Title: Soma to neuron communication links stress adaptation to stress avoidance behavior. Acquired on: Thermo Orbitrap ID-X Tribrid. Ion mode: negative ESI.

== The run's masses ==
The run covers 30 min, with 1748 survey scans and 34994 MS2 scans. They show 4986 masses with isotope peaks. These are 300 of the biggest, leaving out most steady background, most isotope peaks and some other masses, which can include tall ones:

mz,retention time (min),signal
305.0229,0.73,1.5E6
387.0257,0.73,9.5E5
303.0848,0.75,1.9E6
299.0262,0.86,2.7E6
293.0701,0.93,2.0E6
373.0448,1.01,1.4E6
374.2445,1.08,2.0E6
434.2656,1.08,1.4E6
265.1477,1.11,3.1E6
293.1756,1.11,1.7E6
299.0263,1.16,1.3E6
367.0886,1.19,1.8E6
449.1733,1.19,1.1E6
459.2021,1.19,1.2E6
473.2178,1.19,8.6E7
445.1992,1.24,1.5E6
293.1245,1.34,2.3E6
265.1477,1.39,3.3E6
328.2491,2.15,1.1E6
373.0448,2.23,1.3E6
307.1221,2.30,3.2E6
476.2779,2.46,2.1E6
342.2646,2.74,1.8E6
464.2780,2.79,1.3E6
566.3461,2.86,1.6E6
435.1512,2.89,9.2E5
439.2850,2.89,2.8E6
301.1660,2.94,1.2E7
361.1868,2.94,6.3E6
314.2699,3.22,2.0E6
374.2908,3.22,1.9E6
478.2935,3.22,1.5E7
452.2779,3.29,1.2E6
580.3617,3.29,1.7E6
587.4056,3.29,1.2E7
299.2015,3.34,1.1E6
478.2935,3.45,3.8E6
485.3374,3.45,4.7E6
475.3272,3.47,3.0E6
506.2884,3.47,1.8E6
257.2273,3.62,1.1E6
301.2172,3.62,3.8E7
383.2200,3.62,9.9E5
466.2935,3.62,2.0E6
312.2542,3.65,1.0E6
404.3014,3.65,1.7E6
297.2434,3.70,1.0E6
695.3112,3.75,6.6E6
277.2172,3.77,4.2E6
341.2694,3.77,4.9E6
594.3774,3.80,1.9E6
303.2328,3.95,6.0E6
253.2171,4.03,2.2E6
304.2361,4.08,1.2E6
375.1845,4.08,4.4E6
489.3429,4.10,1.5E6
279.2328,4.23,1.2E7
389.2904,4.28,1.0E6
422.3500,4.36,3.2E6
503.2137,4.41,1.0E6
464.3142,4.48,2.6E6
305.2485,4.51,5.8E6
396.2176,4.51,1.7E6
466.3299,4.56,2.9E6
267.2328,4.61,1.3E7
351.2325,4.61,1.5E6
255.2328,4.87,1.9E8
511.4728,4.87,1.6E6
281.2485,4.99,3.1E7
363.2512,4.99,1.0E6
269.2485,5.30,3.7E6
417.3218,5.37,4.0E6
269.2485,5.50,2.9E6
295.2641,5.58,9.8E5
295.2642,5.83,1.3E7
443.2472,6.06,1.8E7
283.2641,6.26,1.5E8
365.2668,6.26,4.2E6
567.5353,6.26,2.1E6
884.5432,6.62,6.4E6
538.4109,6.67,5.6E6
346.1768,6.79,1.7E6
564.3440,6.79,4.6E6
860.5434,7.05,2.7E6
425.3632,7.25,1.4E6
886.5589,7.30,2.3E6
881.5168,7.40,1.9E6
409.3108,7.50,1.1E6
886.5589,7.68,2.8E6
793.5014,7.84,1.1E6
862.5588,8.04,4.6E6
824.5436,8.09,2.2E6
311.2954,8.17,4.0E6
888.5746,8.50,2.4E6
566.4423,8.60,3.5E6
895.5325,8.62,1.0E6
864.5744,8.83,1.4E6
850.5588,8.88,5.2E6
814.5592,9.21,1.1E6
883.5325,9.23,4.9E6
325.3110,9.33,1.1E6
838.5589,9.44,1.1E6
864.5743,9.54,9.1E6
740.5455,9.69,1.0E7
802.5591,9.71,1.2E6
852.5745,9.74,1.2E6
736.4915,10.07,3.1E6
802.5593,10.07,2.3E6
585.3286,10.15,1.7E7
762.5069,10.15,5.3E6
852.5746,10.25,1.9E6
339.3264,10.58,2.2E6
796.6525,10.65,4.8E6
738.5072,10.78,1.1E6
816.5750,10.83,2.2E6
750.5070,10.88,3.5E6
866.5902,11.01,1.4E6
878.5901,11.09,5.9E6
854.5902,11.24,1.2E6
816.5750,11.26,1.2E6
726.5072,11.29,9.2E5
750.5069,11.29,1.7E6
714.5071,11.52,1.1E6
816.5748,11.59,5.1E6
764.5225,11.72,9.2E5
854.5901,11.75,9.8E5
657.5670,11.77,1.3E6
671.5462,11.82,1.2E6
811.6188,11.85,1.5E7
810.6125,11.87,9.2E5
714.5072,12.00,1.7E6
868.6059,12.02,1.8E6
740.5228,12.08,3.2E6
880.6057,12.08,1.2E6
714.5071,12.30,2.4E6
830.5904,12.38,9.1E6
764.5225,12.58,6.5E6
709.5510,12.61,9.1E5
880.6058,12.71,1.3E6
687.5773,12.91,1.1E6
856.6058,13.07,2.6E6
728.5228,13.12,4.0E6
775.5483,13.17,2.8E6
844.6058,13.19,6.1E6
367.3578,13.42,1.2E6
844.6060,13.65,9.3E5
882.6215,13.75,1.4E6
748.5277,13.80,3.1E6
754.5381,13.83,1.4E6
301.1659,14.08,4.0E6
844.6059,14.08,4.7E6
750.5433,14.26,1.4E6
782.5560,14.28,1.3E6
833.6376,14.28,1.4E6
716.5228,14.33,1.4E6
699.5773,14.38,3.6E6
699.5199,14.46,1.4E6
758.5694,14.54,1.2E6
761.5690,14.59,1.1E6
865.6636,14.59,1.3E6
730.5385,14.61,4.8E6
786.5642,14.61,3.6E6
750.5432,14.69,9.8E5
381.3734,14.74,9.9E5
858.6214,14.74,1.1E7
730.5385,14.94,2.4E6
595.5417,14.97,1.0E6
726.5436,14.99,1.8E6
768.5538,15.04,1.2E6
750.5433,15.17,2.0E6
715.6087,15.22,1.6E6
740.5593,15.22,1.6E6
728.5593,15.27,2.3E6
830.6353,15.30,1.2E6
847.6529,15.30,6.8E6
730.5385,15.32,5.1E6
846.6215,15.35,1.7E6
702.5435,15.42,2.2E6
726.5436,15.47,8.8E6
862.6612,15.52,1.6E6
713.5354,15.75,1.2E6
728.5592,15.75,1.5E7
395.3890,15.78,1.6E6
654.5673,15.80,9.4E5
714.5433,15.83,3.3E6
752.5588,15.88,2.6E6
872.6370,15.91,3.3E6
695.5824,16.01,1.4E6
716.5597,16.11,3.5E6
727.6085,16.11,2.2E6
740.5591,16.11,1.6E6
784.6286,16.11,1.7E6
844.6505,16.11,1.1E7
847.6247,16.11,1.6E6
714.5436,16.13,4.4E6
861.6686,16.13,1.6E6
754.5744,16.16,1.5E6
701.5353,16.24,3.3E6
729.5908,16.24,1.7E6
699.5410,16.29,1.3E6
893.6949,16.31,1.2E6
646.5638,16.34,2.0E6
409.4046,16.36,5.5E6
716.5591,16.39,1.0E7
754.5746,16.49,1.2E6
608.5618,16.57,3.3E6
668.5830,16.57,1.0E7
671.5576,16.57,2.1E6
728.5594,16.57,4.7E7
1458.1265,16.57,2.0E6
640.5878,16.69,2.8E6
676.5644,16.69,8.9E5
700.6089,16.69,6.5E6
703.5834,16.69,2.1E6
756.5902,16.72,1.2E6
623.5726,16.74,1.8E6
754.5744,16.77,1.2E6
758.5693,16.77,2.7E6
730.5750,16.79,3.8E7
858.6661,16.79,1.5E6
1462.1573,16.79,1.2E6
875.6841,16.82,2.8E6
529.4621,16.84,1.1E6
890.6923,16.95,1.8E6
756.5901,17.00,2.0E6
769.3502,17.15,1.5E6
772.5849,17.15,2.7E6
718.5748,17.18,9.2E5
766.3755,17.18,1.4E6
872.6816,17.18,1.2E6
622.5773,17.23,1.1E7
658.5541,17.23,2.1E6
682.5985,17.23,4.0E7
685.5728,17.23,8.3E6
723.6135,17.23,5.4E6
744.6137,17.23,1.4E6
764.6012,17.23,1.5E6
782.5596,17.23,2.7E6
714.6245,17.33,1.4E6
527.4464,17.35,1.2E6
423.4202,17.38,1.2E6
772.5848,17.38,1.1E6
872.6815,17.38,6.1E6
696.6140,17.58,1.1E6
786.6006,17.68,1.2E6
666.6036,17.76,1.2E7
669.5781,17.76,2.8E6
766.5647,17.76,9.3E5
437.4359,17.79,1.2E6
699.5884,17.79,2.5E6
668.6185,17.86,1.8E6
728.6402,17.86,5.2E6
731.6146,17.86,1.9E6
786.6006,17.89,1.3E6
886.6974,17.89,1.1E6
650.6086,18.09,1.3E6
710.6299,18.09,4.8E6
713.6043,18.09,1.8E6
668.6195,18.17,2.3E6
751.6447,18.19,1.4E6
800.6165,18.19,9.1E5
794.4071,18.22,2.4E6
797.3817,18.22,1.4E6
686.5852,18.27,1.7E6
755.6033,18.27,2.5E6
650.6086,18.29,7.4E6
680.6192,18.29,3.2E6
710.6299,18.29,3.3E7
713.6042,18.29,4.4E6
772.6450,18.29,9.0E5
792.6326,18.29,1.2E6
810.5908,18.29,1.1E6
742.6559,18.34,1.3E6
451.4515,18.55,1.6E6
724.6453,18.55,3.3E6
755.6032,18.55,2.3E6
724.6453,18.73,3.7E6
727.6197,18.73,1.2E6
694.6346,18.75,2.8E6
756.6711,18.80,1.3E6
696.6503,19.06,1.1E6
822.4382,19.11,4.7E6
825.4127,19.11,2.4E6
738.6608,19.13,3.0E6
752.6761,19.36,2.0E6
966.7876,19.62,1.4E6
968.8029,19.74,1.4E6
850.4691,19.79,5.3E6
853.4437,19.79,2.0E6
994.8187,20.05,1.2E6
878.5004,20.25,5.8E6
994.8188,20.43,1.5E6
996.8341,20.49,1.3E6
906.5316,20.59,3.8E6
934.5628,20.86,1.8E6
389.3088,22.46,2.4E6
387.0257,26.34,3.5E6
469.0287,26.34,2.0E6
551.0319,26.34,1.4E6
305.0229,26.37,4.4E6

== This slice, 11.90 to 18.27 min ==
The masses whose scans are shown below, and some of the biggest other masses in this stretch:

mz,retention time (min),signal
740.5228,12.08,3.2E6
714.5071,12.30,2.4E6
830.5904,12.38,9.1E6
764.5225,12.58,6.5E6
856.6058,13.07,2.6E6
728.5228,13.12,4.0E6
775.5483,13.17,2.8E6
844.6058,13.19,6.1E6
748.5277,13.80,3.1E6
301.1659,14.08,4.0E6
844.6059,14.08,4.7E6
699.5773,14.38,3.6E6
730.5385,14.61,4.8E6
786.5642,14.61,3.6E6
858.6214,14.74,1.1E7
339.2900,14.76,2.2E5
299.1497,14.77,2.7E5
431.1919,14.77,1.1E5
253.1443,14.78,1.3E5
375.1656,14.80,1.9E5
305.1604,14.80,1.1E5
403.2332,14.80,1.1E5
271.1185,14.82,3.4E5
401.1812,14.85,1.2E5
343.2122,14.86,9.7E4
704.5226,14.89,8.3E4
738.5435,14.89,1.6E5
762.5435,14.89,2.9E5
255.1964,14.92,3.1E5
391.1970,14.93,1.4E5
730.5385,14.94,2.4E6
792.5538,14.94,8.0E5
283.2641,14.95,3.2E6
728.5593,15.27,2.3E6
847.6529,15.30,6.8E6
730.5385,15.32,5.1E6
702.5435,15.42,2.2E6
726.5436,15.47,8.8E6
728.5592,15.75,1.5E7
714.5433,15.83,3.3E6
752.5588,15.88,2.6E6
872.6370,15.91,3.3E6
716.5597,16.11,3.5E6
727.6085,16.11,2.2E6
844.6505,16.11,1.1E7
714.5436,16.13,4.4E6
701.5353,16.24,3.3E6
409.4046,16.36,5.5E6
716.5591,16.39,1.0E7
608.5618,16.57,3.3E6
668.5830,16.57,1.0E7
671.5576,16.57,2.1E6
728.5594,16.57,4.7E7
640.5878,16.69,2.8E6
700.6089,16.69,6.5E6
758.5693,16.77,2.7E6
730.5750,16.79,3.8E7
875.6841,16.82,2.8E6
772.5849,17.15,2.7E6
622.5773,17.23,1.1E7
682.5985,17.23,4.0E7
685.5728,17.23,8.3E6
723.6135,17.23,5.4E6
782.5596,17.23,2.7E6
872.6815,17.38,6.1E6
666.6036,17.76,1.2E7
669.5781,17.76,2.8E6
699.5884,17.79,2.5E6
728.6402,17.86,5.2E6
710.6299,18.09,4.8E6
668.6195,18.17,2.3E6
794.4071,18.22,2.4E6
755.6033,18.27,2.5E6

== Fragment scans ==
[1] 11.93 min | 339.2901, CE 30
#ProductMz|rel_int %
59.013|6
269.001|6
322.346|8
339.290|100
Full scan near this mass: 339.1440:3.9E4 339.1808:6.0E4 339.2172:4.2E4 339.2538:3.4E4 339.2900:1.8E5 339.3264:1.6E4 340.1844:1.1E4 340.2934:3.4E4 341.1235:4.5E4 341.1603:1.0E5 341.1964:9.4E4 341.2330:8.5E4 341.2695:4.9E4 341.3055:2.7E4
Tentative composition C21H39O3-. The spectrum may be mixed.

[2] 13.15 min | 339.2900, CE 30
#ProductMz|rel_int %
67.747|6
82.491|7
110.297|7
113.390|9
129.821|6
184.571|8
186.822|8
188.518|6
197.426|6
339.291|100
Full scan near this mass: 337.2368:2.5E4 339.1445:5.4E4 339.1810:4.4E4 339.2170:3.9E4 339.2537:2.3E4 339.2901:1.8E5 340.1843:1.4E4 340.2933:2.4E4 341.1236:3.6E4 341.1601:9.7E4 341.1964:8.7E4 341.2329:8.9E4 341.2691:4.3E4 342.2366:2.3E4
Tentative composition C21H39O3-. This scan alone may not settle the call.

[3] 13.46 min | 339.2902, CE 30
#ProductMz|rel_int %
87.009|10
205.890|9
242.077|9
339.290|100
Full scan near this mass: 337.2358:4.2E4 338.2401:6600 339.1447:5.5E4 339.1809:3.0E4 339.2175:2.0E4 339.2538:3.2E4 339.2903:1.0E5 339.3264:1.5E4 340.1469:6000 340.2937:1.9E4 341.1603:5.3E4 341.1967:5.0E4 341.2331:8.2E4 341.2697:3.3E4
Tentative composition C21H39O3-. The spectrum may be mixed.

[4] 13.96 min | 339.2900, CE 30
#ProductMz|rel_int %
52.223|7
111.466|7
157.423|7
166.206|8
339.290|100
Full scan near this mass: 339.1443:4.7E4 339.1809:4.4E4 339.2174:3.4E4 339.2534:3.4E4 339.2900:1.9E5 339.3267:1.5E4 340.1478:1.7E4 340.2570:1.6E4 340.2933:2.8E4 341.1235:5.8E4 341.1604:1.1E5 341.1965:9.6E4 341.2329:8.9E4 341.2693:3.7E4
Ion formula C21H39O3-; adduct and structure open. This scan alone may not settle the call.

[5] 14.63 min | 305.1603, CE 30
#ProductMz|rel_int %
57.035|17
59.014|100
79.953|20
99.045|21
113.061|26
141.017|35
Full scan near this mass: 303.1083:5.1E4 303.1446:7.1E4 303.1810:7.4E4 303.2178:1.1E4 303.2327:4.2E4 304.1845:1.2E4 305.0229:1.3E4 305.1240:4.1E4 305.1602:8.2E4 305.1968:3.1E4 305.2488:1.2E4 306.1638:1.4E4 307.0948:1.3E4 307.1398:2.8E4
Tentative composition C14H25O7-. This scan alone may not settle the call. The spectrum may be mixed.
Peak assignments:
- m/z 57.035 C3H5O-
- m/z 59.014 C2H3O2-
- m/z 99.045 C5H7O2-
- m/z 113.061 C6H9O2- (C8H16O5 lost)

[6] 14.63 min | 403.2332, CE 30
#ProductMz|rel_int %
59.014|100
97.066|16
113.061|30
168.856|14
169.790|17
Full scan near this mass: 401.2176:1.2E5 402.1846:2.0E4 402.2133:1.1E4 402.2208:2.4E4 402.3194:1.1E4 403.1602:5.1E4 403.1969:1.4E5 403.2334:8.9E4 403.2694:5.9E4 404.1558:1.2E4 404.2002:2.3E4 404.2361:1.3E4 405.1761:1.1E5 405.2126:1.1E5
Ion formula C20H35O8-; adduct and structure open.
Peak assignments:
- m/z 59.014 C2H3O2-
- m/z 97.066 C6H9O-
- m/z 113.061 C6H9O2-

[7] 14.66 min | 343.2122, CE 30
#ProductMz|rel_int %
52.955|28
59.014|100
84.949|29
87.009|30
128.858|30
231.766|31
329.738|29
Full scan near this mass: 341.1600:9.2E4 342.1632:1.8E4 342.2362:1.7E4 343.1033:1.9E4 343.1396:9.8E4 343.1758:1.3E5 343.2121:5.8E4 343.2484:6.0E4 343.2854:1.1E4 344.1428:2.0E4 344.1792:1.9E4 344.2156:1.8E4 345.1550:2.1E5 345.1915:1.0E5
Tentative composition C18H31O6-. The spectrum may be mixed.

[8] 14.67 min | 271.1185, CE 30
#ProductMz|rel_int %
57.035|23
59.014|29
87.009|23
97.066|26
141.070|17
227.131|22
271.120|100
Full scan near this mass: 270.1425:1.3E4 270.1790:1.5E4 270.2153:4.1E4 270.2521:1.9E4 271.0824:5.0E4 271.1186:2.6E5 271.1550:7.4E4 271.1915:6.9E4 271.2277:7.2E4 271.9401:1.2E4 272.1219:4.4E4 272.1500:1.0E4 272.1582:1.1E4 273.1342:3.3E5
Ion formula C13H19O6-; adduct and structure open.
Peak assignments:
- m/z 57.035 C3H5O-
- m/z 59.014 C2H3O2-
- m/z 87.009 C3H3O3- (C10H16O3 lost)
- m/z 97.066 C6H9O- (C7H10O5 lost)
- m/z 141.070 C11H9-
- m/z 271.120 C13H19O6- (precursor)

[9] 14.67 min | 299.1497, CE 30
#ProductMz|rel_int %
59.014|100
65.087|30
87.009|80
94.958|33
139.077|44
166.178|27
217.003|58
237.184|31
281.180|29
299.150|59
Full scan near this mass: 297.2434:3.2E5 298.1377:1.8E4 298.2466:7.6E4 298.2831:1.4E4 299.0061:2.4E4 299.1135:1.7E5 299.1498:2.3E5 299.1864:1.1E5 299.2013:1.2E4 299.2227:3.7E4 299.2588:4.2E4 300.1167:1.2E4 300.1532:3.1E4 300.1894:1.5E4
Tentative composition C15H23O6-. This scan alone may not settle the call. The spectrum may be mixed.
Peak assignments:
- m/z 59.014 C2H3O2-
- m/z 87.009 C3H3O3-
- m/z 139.077 C8H11O2- (C7H12O4 lost)
- m/z 299.150 C15H23O6- (precursor)

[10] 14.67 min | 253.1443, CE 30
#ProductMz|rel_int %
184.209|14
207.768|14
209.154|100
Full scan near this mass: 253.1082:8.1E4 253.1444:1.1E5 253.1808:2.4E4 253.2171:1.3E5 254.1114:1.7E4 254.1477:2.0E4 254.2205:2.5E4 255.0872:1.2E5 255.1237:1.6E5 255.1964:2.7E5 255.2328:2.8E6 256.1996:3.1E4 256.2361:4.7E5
C14H21O4-; most likely C14H22O4 as [M-H]-. No structure assigned. The spectrum may be mixed.
Peak assignments:
- m/z 209.154 C13H21O2- (CO2 lost)
Structure candidates for C14H22O4 [M-H]-, most likely first:
- C=C1C(=O)OC(CCCCCCCC)C1C(=O)O: 0.26
- 4-methyl-2-octyl-5-oxo-2H-furan-3-carboxylic acid, CCCCCCCCC1OC(=O)C(C)=C1C(=O)O: 0.03
- not listed: 0.71

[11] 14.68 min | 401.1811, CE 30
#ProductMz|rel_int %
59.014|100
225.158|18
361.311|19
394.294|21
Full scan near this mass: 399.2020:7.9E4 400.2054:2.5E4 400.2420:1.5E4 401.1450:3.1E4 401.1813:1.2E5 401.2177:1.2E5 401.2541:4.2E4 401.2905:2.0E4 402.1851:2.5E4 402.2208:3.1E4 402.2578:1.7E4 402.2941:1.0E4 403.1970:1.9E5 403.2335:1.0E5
Tentative composition C19H29O9-. The spectrum may be mixed.
Peak assignments:
- m/z 59.014 C2H3O2-

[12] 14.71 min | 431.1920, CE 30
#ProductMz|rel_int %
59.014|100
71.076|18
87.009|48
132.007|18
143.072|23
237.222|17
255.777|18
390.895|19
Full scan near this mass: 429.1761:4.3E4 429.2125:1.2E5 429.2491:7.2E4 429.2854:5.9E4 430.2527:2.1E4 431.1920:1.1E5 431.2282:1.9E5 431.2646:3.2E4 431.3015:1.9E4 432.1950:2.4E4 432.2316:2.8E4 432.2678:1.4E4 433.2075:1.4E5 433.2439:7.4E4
Tentative composition C20H31O10-. The spectrum may be mixed.
Peak assignments:
- m/z 59.014 C2H3O2-
- m/z 87.009 C3H3O3-
- m/z 143.072 C7H11O3-
- m/z 237.222 C16H29O- (C4H2O9 lost)

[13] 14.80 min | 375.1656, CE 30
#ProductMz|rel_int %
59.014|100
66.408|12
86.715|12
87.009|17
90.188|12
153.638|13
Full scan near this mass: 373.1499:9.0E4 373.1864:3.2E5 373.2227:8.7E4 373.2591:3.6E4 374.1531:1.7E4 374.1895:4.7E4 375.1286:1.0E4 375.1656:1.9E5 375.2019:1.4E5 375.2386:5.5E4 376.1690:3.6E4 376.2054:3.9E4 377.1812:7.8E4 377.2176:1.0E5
Tentative composition C17H27O9-. The spectrum may be mixed.
Peak assignments:
- m/z 59.014 C2H3O2-
- m/z 87.009 C3H3O3-

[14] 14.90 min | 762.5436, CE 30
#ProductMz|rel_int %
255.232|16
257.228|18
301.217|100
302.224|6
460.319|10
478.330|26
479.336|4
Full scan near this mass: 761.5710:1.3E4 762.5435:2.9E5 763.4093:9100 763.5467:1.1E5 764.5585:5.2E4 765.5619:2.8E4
C44H77NO7P-; most likely C44H78NO7P as [M-H]-. No structure assigned. Class: Glycerophospholipids.
Peak assignments:
- m/z 257.228 C19H29-
- m/z 301.217 C20H29O2-
- m/z 460.319 C24H47NO5P-
- m/z 478.330 C24H49NO6P-

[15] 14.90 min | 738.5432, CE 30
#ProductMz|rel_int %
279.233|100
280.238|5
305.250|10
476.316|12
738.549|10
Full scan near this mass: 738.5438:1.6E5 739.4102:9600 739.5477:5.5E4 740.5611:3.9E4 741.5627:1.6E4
Tentative composition C42H77NO7P-.
Peak assignments:
- m/z 279.233 C18H31O2-
- m/z 738.549 C42H77NO7P- (precursor)

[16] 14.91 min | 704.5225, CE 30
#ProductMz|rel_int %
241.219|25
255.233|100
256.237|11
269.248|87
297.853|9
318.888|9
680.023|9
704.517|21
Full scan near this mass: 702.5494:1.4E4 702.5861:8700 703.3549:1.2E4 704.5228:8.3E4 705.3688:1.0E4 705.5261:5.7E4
[M-H]- of PE 33:0, C38H76NO8P.
Peak assignments:
- m/z 255.233 C16H31O2-
- m/z 269.248 C17H33O2-
- m/z 704.517 C38H75NO8P- (precursor)

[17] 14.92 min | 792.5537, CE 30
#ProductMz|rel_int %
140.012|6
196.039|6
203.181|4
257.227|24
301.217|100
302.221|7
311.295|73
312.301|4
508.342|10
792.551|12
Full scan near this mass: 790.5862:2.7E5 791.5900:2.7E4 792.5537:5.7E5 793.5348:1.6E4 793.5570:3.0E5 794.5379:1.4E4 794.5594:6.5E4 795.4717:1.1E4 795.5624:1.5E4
The fragments point to phosphatidylethanolamine: PE 20:0_20:5, C45H80NO8P, [M-H]-.
Peak assignments:
- m/z 140.012 C2H7NO4P-
- m/z 196.039 C5H11NO5P-
- m/z 203.181 C15H23-
- m/z 257.227 C19H29-
- m/z 301.217 C20H29O2-
- m/z 311.295 C20H39O2-
- m/z 792.551 C45H79NO8P- (precursor)

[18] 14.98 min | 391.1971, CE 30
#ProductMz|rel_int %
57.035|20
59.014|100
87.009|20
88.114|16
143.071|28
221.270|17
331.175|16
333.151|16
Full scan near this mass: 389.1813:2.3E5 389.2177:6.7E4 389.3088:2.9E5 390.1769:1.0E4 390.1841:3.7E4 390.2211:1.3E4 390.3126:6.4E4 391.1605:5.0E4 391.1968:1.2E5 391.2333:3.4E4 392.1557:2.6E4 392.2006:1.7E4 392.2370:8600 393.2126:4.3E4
Ion formula C18H31O9-; adduct and structure open.
Peak assignments:
- m/z 57.035 C3H5O-
- m/z 59.014 C2H3O2-
- m/z 87.009 C3H3O3-
- m/z 143.071 C7H11O3-

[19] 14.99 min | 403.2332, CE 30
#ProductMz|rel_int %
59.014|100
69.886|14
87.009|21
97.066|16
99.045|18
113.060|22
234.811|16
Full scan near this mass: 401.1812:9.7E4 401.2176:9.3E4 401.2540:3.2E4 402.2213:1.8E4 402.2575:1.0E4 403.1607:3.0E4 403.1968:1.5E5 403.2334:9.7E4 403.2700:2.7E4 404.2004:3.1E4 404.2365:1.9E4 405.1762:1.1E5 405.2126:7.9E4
Ion formula C20H35O8-; adduct and structure open.
Peak assignments:
- m/z 59.014 C2H3O2-
- m/z 87.009 C3H3O3-
- m/z 97.066 C6H9O-
- m/z 99.045 C5H7O2-
- m/z 113.060 C6H9O2-

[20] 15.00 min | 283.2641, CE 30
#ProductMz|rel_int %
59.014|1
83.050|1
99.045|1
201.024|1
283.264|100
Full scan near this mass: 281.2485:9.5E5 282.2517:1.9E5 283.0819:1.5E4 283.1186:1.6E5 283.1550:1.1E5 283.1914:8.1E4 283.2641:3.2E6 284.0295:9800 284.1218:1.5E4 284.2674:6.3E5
Ion formula C18H35O2-; adduct and structure open. Possibly formed in the source.
Peak assignments:
- m/z 59.014 C2H3O2-
- m/z 83.050 C5H7O-
- m/z 99.045 C5H7O2- (C13H28 lost)
- m/z 283.264 C18H35O2- (precursor)

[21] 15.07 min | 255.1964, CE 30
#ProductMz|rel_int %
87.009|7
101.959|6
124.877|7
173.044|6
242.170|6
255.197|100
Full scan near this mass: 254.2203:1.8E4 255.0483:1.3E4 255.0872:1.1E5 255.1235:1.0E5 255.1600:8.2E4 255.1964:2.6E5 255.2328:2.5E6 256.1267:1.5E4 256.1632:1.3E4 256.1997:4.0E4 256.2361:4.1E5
Tentative composition C15H27O3-. The spectrum may be mixed.

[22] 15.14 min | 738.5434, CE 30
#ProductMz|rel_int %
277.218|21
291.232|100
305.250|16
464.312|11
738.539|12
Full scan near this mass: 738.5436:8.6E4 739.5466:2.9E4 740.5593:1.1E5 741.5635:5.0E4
Tentative composition C42H77NO7P-.
Peak assignments:
- m/z 277.218 C18H29O2-
- m/z 291.232 C19H31O2-
- m/z 738.539 C42H77NO7P- (precursor)

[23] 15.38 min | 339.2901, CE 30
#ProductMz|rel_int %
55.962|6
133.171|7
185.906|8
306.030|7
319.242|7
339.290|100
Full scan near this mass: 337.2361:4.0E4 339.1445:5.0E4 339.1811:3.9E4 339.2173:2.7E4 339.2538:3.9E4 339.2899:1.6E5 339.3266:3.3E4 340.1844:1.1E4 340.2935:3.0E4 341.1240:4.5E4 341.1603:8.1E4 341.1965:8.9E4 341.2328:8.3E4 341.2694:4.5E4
Tentative composition C21H39O3-. The spectrum may be mixed.

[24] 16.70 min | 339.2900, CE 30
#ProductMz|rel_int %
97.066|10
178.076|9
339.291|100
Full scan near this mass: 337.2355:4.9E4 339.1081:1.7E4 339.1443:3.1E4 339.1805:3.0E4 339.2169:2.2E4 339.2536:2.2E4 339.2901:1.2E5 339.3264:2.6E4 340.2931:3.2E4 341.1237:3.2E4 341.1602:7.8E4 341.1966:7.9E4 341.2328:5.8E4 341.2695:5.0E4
Tentative composition C21H39O3-. This scan alone may not settle the call. The spectrum may be mixed.
Peak assignments:
- m/z 97.066 C6H9O-
- m/z 339.291 C21H39O3- (precursor)

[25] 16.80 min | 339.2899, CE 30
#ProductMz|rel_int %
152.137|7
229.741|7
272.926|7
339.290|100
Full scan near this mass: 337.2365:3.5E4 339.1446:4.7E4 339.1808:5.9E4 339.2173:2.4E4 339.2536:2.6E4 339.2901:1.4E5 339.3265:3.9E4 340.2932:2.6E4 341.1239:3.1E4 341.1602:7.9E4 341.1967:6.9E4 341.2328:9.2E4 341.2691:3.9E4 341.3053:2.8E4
Tentative composition C21H39O3-. The spectrum may be mixed.

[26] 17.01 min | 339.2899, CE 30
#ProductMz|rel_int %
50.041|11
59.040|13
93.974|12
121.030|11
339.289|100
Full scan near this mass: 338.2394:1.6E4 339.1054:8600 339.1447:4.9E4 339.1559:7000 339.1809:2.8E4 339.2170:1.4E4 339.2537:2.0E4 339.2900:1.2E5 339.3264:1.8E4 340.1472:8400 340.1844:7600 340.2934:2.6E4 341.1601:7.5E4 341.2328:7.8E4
Tentative composition C21H39O3-. The spectrum may be mixed.

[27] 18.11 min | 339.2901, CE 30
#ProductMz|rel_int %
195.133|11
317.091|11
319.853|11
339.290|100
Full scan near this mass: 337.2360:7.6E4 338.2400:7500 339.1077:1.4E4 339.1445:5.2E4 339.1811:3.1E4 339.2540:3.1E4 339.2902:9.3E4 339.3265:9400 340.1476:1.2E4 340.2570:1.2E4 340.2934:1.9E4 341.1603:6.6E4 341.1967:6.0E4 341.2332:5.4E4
Tentative composition C21H39O3-. The spectrum may be mixed.

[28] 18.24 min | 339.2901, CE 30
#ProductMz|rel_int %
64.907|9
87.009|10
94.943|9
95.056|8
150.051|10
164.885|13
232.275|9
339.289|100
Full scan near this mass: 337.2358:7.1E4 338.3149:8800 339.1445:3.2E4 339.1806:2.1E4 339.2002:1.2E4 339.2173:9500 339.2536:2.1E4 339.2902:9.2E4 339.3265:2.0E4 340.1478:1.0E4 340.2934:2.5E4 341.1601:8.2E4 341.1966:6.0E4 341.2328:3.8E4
Tentative composition C21H39O3-. This scan alone may not settle the call. The spectrum may be mixed.

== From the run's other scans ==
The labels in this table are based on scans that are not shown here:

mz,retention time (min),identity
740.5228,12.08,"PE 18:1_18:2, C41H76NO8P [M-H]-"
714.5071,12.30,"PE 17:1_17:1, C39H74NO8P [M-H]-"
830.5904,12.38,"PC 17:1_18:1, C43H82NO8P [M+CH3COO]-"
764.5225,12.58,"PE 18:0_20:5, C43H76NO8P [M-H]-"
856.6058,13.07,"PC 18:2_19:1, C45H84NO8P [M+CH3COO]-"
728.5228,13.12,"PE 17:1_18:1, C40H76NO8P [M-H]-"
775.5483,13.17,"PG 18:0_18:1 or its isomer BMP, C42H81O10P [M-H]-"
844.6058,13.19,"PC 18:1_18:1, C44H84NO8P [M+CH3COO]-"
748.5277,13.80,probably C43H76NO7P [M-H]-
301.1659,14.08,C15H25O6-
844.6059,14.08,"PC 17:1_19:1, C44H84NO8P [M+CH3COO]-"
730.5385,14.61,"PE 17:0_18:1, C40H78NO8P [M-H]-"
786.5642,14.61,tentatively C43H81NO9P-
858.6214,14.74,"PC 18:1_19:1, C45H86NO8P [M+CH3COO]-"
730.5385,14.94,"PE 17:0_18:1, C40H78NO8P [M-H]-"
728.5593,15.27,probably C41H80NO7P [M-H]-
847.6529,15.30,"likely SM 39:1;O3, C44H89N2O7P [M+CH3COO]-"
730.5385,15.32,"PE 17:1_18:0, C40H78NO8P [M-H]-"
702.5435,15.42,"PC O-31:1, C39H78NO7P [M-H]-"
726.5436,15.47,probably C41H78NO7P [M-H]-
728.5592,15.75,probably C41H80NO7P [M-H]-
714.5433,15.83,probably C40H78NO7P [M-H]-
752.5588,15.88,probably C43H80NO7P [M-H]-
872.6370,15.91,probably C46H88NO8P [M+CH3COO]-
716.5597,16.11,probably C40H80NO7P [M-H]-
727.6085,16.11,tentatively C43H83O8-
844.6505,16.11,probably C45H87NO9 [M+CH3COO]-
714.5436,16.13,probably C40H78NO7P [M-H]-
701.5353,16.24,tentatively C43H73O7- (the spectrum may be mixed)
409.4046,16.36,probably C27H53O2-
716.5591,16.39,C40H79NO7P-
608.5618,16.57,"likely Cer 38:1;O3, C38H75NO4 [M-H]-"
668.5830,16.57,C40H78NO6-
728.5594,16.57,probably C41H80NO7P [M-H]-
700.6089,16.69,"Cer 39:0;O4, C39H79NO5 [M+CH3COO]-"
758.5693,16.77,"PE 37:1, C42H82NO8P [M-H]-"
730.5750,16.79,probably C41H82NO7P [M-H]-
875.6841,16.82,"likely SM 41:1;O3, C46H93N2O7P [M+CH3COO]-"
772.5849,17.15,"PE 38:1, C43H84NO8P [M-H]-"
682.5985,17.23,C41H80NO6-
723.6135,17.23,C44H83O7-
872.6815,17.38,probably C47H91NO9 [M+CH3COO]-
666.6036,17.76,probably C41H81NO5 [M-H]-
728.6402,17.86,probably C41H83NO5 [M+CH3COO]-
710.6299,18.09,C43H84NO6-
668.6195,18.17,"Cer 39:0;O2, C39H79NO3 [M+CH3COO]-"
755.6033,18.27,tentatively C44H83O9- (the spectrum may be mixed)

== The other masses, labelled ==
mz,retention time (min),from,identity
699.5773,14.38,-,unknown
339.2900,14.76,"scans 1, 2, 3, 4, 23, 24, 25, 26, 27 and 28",tentatively C21H39O3- (the spectrum may be mixed)
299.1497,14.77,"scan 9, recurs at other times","tentatively C15H23O6- (the spectrum may be mixed) (perhaps background, or a peak's tail)"
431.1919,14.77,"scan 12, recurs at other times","tentatively C20H31O10- (the spectrum may be mixed) (perhaps background, or a peak's tail)"
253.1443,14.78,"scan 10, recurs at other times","probably C14H22O4 [M-H]- (the spectrum may be mixed) (perhaps background, or a peak's tail)"
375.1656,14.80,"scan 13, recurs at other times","tentatively C17H27O9- (the spectrum may be mixed) (perhaps background, or a peak's tail)"
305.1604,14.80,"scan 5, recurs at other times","tentatively C14H25O7- (the spectrum may be mixed) (perhaps background, or a peak's tail)"
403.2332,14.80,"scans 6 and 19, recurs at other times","C20H35O8- (perhaps background, or a peak's tail)"
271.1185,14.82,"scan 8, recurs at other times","C13H19O6- (perhaps background, or a peak's tail)"
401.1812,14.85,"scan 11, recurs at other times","tentatively C19H29O9- (the spectrum may be mixed) (perhaps background, or a peak's tail)"
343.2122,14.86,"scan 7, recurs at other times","tentatively C18H31O6- (the spectrum may be mixed) (perhaps background, or a peak's tail)"
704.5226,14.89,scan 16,"PE 33:0, C38H76NO8P [M-H]-"
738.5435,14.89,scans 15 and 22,tentatively C42H77NO7P-
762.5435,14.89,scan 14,probably C44H78NO7P [M-H]-
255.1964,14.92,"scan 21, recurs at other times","tentatively C15H27O3- (the spectrum may be mixed) (perhaps background, or a peak's tail)"
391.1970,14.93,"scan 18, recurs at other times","C18H31O9- (perhaps background, or a peak's tail)"
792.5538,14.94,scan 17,"PE 20:0_20:5, C45H80NO8P [M-H]-"
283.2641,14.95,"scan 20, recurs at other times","C18H35O2- (perhaps background, or a peak's tail)"
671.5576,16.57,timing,probably [M+NO3]- of the molecule that gives 608.5618 (likely Cer 38:1;O3)
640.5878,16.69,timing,probably [M-H]- of the molecule that gives 700.6089 (Cer 39:0;O4)
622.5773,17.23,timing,probably [M-H]- of the molecule that gives 682.5985 (C39H77NO4)
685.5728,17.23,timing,probably [M+NO3]- of the molecule that gives 682.5985 (C39H77NO4)
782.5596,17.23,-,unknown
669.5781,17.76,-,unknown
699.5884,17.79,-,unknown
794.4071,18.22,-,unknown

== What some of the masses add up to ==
- At 16.57 min, 2 masses probably come from one molecule, likely Cer 38:1;O3 (C38H75NO4): 608.5618 [M-H]- and 671.5576 [M+NO3]-.
- At 16.69 min, 2 masses probably come from one molecule, Cer 39:0;O4 (C39H79NO5): 700.6089 [M+CH3COO]- and 640.5878 [M-H]-.
- At 17.23 min, 3 masses probably come from one molecule, C39H77NO4: 682.5985 [M+CH3COO]-, 622.5773 [M-H]- and 685.5728 [M+NO3]-.